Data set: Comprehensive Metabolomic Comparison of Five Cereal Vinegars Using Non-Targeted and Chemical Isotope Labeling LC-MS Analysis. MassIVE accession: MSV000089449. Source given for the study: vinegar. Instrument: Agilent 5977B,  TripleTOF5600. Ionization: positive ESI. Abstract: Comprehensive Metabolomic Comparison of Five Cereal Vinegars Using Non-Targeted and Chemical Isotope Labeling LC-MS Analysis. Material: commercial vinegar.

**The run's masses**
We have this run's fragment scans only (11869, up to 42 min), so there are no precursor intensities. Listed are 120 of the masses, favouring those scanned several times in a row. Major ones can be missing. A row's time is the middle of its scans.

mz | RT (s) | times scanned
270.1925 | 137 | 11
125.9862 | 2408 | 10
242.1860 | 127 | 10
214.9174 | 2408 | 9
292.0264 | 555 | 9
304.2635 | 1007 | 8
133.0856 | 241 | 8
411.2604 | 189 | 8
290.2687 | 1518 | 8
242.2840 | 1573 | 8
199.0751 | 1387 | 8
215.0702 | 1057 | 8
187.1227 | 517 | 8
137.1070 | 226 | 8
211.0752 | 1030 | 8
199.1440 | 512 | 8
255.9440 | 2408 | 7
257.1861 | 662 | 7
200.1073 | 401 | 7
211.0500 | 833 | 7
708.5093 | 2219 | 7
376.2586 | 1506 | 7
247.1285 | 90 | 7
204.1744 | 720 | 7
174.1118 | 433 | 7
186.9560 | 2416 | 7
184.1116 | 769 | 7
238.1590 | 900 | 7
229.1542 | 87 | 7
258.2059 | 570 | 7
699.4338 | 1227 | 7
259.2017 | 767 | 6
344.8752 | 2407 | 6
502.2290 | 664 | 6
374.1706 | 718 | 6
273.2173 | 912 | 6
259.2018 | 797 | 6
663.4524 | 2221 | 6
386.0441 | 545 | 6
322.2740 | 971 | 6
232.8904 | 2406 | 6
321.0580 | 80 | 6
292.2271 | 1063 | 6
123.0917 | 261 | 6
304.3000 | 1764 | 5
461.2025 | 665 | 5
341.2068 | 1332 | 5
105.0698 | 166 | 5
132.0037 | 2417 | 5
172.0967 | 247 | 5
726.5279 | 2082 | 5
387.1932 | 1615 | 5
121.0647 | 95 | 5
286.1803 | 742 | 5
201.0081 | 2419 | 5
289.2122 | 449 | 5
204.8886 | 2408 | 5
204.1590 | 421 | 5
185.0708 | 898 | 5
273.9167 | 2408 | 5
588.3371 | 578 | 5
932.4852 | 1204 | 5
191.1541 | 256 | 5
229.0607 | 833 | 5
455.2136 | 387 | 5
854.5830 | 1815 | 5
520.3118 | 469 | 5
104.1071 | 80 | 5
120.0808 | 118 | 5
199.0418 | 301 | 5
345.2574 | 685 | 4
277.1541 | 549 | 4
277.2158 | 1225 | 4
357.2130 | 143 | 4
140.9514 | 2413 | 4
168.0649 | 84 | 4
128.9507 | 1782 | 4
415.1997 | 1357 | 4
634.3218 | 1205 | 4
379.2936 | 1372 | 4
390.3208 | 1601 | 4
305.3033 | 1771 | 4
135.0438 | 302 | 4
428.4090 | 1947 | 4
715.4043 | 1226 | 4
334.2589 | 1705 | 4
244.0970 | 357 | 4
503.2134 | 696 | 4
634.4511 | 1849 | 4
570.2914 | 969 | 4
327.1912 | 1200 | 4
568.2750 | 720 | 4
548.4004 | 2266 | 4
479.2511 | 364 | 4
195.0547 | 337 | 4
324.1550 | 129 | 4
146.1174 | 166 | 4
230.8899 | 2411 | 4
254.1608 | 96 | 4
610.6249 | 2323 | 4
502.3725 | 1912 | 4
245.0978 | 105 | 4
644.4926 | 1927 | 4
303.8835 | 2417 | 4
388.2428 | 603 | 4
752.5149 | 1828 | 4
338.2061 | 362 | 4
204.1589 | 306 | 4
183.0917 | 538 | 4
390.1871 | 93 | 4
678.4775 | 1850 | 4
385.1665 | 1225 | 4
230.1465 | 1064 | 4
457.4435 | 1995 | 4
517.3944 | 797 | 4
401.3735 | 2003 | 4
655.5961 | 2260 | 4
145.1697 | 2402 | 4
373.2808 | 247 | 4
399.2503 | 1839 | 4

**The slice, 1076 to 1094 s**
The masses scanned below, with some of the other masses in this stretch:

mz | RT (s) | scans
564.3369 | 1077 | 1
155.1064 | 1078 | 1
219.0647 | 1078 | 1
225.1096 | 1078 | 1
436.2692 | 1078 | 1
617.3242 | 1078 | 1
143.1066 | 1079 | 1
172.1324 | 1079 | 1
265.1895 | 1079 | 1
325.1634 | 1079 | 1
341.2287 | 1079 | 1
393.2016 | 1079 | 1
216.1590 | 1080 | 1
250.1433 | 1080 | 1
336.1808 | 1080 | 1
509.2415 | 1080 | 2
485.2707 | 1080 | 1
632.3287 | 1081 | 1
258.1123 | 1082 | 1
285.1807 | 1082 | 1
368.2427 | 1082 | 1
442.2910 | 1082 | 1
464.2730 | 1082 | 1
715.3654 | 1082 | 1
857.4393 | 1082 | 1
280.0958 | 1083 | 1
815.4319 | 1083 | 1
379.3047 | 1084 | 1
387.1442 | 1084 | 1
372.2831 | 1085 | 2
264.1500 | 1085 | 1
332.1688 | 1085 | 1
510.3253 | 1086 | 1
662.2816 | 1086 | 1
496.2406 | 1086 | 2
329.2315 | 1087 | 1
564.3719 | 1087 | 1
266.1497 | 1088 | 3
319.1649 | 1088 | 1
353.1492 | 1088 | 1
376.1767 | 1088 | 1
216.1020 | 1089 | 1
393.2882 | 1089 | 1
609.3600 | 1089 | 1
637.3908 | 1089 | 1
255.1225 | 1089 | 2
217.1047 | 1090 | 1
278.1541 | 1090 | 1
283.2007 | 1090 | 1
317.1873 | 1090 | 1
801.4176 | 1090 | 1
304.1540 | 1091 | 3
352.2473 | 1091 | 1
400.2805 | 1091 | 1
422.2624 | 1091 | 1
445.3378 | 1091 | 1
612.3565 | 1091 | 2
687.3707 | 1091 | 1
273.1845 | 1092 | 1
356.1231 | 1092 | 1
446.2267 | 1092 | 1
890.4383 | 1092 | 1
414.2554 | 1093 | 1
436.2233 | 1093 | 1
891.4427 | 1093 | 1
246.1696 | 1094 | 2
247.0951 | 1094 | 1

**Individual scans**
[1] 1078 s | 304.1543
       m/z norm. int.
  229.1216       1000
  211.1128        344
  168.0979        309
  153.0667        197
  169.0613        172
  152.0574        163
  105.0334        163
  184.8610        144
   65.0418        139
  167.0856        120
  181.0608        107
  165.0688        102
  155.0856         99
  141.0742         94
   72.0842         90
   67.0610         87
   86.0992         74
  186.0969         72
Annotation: Losses from the precursor: C2H5NO2 to 229.1216. Fragments with one fitting formula: 155.0856 C12H11+. No formula scored well. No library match.

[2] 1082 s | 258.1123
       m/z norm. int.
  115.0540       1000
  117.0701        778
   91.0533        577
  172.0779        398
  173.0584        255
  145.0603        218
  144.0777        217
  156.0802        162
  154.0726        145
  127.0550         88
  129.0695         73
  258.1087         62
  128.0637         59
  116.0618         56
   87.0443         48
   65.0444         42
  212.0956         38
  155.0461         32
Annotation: Ion formula C15H16NO3+; adduct and structure open. Confidence 0.96.
Peak assignments:
- 156.0802: C11H10N+
- 129.0695: C10H9+
- 127.0550: C10H7+
- 117.0701: C9H9+
- 115.0540: C9H7+
- 91.0533: C7H7+
- 87.0443: C4H7O2+

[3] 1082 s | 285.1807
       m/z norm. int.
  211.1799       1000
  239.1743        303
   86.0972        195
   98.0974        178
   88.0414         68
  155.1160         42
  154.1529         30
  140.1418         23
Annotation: Likely formula C14H24N2O4 ([M+H]+, ion C14H25N2O4+). Confidence 0.98. Class: Carboxylic acids and derivatives.
Peak assignments:
- 239.1743: C13H23N2O2+ loss of CH2O2
- 211.1799: C12H23N2O+ loss of C2H2O3
- 98.0974: C6H12N+
- 86.0972: C5H12N+

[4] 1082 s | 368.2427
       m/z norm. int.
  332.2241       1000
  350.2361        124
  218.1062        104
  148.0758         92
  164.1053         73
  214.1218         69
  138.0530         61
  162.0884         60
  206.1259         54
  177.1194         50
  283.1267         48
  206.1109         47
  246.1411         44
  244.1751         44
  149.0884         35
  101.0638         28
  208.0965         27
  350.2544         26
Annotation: Losses from the precursor: 2 H2O to 332.2241. Candidate ion formulas, none certain: C20H34NO5+, score 0.33. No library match.

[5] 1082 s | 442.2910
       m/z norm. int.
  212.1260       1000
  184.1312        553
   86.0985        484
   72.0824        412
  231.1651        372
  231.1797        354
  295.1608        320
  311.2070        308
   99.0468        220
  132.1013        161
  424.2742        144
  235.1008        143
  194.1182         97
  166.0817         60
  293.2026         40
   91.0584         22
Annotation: Best ion formula, uncertain: C22H40N3O6+.

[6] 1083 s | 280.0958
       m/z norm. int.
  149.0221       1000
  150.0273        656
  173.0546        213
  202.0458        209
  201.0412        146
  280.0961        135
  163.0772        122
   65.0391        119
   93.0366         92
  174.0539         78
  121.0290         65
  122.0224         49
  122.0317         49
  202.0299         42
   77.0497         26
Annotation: Best ion formula, uncertain: C15H15NNaO3+. This ion alone may not settle the call. Confidence 0.89.
Peak assignments:
- 280.0961: C15H15NNaO3+ (precursor)
- 149.0221: C6H6NaO3+
- 122.0224: C4H5NNaO2+
- 121.0290: C7H5O2+
- 65.0391: C5H5+

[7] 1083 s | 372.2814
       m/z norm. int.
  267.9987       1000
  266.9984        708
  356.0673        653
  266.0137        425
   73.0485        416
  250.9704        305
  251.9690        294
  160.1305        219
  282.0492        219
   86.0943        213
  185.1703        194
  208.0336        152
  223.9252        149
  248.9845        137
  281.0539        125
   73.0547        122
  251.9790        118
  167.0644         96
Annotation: No formula scored well. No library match.

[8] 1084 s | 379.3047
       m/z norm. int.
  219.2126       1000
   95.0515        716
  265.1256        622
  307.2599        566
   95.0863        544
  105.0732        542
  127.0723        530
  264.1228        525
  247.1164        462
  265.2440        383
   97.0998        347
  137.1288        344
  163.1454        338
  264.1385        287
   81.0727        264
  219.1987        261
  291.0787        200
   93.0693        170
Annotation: Fragments with one fitting formula: 95.0863 C7H11+. No formula scored well. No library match.

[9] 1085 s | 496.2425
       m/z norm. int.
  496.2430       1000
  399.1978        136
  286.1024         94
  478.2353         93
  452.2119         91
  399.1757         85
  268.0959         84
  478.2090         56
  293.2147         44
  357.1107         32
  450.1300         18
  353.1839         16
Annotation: Best formula C25H30FN7O3 as [M+H]+; not identified further.
Peak assignments:
- 496.2430: C25H31FN7O3+ (precursor)
- 478.2353: C25H29FN7O2+ loss of H2O
- 452.2119: C24H27FN5O3+ loss of CH4N2
- 399.1757: C23H20FN6+
- 357.1107: C16H14FN6O3+
- 353.1839: C21H25N2O3+
- 293.2147: C16H26FN4+
- 286.1024: C20H13FN+

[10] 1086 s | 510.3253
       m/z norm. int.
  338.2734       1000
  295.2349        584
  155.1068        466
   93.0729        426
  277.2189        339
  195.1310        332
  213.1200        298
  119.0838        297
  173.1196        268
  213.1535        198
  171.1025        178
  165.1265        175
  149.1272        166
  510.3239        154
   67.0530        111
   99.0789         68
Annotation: Best ion formula, uncertain: C24H48NO10+. This spectrum alone may not be enough to confirm it.

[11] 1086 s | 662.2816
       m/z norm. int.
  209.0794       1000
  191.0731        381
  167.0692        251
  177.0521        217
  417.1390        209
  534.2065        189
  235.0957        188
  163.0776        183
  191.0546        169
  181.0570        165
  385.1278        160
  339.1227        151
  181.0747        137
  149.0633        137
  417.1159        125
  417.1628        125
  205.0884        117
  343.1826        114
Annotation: No formula scored well. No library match.

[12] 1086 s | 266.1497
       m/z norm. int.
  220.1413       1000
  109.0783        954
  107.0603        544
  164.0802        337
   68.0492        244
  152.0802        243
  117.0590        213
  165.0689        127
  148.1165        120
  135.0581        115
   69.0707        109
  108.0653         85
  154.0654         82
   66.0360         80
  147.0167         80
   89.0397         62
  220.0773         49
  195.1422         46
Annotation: Fragments with one fitting formula: 89.0397 C7H5+, 69.0707 C5H9+, 68.0492 C4H6N+. No formula scored well. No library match.

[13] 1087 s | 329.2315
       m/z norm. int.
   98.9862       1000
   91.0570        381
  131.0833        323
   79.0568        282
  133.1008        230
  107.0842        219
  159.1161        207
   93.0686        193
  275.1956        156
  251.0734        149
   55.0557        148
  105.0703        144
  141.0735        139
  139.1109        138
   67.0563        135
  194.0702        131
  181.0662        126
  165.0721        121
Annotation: Best ion formula, uncertain: C18H33O5+. This spectrum alone may not be enough to confirm it. Some main peaks are unassigned, so the spectrum may be mixed.

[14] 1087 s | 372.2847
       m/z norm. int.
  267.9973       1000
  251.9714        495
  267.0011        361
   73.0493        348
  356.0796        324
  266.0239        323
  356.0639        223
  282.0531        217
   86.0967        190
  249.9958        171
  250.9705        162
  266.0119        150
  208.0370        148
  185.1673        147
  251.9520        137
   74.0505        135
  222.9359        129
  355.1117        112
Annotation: Best ion formula, uncertain: C19H38N3O4+. Some main peaks are unassigned, so the spectrum may be mixed.

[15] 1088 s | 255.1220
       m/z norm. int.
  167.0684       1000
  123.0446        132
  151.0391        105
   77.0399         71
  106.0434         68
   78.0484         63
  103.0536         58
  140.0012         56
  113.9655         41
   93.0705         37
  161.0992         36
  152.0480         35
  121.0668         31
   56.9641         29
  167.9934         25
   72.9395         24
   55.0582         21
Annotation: Best ion formula, uncertain: C13H19O5+. A better scan would help confirm this. Some main peaks are unassigned, so the spectrum may be mixed.

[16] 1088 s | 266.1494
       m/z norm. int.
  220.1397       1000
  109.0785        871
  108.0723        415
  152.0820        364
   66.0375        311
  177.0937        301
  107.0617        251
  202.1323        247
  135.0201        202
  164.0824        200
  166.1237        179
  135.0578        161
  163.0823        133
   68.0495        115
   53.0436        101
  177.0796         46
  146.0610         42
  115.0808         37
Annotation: Likely formula C13H19N3O3 ([M+H]+, ion C13H20N3O3+). Some main peaks are unassigned, so the spectrum may be mixed.

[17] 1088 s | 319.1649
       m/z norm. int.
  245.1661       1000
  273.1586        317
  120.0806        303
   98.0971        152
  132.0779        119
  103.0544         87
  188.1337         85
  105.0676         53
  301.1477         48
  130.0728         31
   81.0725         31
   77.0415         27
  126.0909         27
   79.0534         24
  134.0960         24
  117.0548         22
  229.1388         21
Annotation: Likely formula C17H22N2O4 ([M+H]+, ion C17H23N2O4+). Confidence 0.97. Class: Carboxylic acids and derivatives.
Peak assignments:
- 273.1586: C16H21N2O2+ loss of CH2O2
- 245.1661: C15H21N2O+ loss of C2H2O3
- 120.0806: C8H10N+
- 103.0544: C8H7+
- 98.0971: C6H12N+

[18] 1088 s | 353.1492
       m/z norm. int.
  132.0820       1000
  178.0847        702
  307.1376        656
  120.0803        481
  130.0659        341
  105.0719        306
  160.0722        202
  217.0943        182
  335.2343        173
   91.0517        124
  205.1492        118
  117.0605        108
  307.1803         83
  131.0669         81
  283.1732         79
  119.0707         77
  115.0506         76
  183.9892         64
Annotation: Fragments with one fitting formula: 132.0820 C9H10N+, 130.0659 C9H8N+, 119.0707 C5H11O3+. No formula scored well. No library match.

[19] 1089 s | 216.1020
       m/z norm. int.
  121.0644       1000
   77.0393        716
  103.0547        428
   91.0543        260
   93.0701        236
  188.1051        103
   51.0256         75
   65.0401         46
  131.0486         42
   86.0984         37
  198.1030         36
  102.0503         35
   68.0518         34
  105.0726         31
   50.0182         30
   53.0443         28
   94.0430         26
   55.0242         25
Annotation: Ion formula C13H14NO2+; adduct and structure open. Confidence 1.00.
Peak assignments:
- 131.0486: C9H7O+ loss of C4H7NO
- 121.0644: C8H9O+ loss of C5H5NO
- 103.0547: C8H7+
- 93.0701: C7H9+
- 91.0543: C7H7+
- 77.0393: C6H5+

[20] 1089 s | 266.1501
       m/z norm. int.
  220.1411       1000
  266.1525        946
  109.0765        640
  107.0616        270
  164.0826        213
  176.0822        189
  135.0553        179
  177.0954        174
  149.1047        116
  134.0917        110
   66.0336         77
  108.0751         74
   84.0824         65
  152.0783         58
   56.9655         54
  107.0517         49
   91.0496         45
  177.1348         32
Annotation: Likely formula C13H19N3O3 ([M+H]+, ion C13H20N3O3+). Confidence 0.94. Class: Carboxylic acids and derivatives.
Chance of each structure for C13H19N3O3 [M+H]+:
- Cc1cc(C(=O)NC(CC(C)C)C(=O)O)nc(C)n1 (39%)
- none of these (61%)
Peak assignments:
- 266.1525: C13H20N3O3+ (precursor)
- 176.0822: C9H10N3O+ loss of C4H10O2
- 164.0826: C8H10N3O+
- 135.0553: C7H7N2O+
- 134.0917: C4H12N3O2+
- 109.0765: C6H9N2+
- 107.0616: C6H7N2+
- 91.0496: C2H7N2O2+
- 66.0336: C4H4N+

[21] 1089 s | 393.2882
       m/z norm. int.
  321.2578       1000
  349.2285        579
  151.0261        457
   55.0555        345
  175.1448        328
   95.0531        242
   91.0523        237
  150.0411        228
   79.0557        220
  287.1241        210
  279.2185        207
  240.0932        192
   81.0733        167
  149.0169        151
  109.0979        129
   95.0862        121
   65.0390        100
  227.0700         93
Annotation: Fragments with one fitting formula: 95.0862 C7H11+, 65.0390 C5H5+, 55.0555 C4H7+. No formula scored well. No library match.

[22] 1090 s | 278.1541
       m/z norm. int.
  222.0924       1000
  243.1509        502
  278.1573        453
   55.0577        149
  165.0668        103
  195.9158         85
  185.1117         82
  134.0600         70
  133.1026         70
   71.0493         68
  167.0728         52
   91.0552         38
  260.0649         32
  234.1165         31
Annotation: Losses from the precursor: C4H8 to 222.0924. Fragments with one fitting formula: 133.1026 C10H13+. No formula scored well. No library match.

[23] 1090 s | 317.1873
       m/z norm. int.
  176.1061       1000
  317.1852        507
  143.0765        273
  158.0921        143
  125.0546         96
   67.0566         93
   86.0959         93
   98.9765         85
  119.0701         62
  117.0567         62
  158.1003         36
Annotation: Fragments with one fitting formula: 119.0701 C5H11O3+, 86.0959 C5H12N+. No formula scored well. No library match.

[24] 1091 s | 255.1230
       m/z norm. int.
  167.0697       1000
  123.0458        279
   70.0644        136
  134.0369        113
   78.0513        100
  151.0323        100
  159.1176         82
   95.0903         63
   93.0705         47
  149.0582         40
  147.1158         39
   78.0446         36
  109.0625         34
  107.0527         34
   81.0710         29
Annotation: Fragments with one fitting formula: 70.0644 C4H8N+. No formula scored well. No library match.

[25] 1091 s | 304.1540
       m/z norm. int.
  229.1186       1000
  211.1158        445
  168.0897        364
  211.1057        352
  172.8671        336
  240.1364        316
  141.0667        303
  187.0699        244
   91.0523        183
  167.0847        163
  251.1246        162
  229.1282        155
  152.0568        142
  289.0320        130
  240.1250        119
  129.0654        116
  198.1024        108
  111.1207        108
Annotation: Likely formula C17H21NO4 ([M+H]+, ion C17H22NO4+). Some main peaks are unassigned, so the spectrum may be mixed.

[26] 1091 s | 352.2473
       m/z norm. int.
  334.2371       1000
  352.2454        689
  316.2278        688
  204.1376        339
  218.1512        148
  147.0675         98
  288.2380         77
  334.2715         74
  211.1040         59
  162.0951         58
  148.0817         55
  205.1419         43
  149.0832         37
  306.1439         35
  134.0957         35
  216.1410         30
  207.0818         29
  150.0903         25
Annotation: Likely formula C20H33NO4 ([M+H]+, ion C20H34NO4+). Confidence 0.71.
Chance of each structure for C20H33NO4 [M+H]+:
- CCCCCC(O)C=CC1C(O)CC2N=C(CCCCC(=O)O)CC21 (10%)
- none of these (90%)
Peak assignments:
- 352.2454: C20H34NO4+ (precursor)
- 334.2371: C20H32NO3+ loss of H2O
- 316.2278: C20H30NO2+ loss of 2 H2O
- 204.1376: C13H18NO+

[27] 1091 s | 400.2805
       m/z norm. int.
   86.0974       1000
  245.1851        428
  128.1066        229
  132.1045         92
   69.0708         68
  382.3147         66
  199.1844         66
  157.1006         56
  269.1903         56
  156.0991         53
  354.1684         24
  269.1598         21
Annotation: Likely formula C20H37N3O5 ([M+H]+, ion C20H38N3O5+). Confidence 0.97.
Chance of each structure for C20H37N3O5 [M+H]+:
- CCCCC(NC(=O)C(CC(C)C)NC(=O)C(CC(C)C)NC(C)=O)C(=O)O (15%)
- none of these (85%)
Peak assignments:
- 269.1903: C19H25O+
- 245.1851: C12H25N2O3+
- 157.1006: C12H13+
- 128.1066: C7H14NO+
- 86.0974: C5H12N+
- 69.0708: C5H9+

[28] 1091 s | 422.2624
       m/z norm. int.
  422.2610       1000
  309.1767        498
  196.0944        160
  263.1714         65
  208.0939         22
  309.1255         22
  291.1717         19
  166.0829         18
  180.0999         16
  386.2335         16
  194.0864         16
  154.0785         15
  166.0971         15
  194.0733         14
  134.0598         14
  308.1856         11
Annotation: Likely formula C20H37N3O5 ([M+Na]+, ion C20H37N3NaO5+). Confidence 0.95.
Peak assignments:
- 422.2610: C20H37N3NaO5+ (precursor)
- 309.1767: C14H26N2NaO4+
- 263.1714: C13H24N2NaO2+

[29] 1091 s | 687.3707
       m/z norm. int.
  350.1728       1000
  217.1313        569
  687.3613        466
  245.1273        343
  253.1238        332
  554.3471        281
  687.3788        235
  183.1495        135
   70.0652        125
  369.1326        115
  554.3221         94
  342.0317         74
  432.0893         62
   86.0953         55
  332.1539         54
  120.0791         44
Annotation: Fragments with one fitting formula: 86.0953 C5H12N+, 70.0652 C4H8N+. No formula scored well. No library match.

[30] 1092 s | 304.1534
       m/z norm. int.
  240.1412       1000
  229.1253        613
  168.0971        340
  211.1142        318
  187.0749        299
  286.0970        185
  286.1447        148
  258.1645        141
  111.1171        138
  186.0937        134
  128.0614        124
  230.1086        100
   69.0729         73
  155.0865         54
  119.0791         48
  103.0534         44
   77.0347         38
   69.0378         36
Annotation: Best ion formula, uncertain: C17H22NO4+. Some main peaks are unassigned, so the spectrum may be mixed.

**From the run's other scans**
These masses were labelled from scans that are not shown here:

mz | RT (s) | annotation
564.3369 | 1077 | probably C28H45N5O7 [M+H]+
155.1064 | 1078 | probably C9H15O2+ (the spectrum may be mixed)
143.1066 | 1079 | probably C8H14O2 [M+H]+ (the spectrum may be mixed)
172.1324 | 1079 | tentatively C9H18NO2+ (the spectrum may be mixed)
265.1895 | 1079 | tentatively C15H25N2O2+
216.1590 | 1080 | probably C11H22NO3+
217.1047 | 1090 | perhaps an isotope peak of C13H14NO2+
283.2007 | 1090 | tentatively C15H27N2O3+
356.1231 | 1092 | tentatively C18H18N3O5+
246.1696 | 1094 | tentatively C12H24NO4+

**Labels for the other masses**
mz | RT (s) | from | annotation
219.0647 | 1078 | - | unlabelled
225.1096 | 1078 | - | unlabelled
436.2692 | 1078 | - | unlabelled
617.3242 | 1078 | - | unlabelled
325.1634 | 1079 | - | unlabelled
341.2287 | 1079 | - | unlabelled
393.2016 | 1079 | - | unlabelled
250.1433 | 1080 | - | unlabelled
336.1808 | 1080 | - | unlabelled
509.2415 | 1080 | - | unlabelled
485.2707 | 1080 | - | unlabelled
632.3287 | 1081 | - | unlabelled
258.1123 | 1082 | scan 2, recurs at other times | C15H16NO3+ (perhaps background, or a peak's tail)
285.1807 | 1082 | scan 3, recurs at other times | probably C14H24N2O4 [M+H]+ (perhaps background, or a peak's tail)
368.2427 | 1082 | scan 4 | unlabelled
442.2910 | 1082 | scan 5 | tentatively C22H40N3O6+
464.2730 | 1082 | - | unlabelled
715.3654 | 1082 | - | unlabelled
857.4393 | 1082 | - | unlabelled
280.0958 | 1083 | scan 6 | tentatively C15H15NNaO3+
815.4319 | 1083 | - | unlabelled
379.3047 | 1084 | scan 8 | unlabelled
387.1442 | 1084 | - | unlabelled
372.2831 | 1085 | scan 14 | tentatively C19H38N3O4+ (the spectrum may be mixed)
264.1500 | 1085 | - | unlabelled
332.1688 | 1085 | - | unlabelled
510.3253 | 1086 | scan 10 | tentatively C24H48NO10+
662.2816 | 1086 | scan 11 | unlabelled
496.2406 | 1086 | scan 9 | probably C25H30FN7O3 [M+H]+
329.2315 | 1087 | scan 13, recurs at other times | tentatively C18H33O5+ (the spectrum may be mixed) (perhaps background, or a peak's tail)
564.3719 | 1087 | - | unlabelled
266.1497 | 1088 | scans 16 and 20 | probably C13H19N3O3 [M+H]+ (the spectrum may be mixed)
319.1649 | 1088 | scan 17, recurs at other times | probably C17H22N2O4 [M+H]+ (perhaps background, or a peak's tail)
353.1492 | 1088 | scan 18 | unlabelled
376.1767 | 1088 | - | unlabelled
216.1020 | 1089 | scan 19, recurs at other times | C13H14NO2+ (perhaps background, or a peak's tail)
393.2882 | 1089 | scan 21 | unlabelled
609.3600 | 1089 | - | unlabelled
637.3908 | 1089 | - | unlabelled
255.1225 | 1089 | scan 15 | tentatively C13H19O5+ (the spectrum may be mixed)
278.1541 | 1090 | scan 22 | unlabelled
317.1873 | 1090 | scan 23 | unlabelled
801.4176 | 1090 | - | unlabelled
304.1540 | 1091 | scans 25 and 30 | probably C17H21NO4 [M+H]+ (the spectrum may be mixed)
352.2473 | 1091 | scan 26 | probably C20H33NO4 [M+H]+
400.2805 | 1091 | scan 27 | probably C20H37N3O5 [M+H]+
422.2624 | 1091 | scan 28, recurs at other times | probably C20H37N3O5 [M+Na]+ (perhaps background, or a peak's tail)
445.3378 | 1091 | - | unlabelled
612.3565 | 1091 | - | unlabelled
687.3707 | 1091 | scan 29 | unlabelled
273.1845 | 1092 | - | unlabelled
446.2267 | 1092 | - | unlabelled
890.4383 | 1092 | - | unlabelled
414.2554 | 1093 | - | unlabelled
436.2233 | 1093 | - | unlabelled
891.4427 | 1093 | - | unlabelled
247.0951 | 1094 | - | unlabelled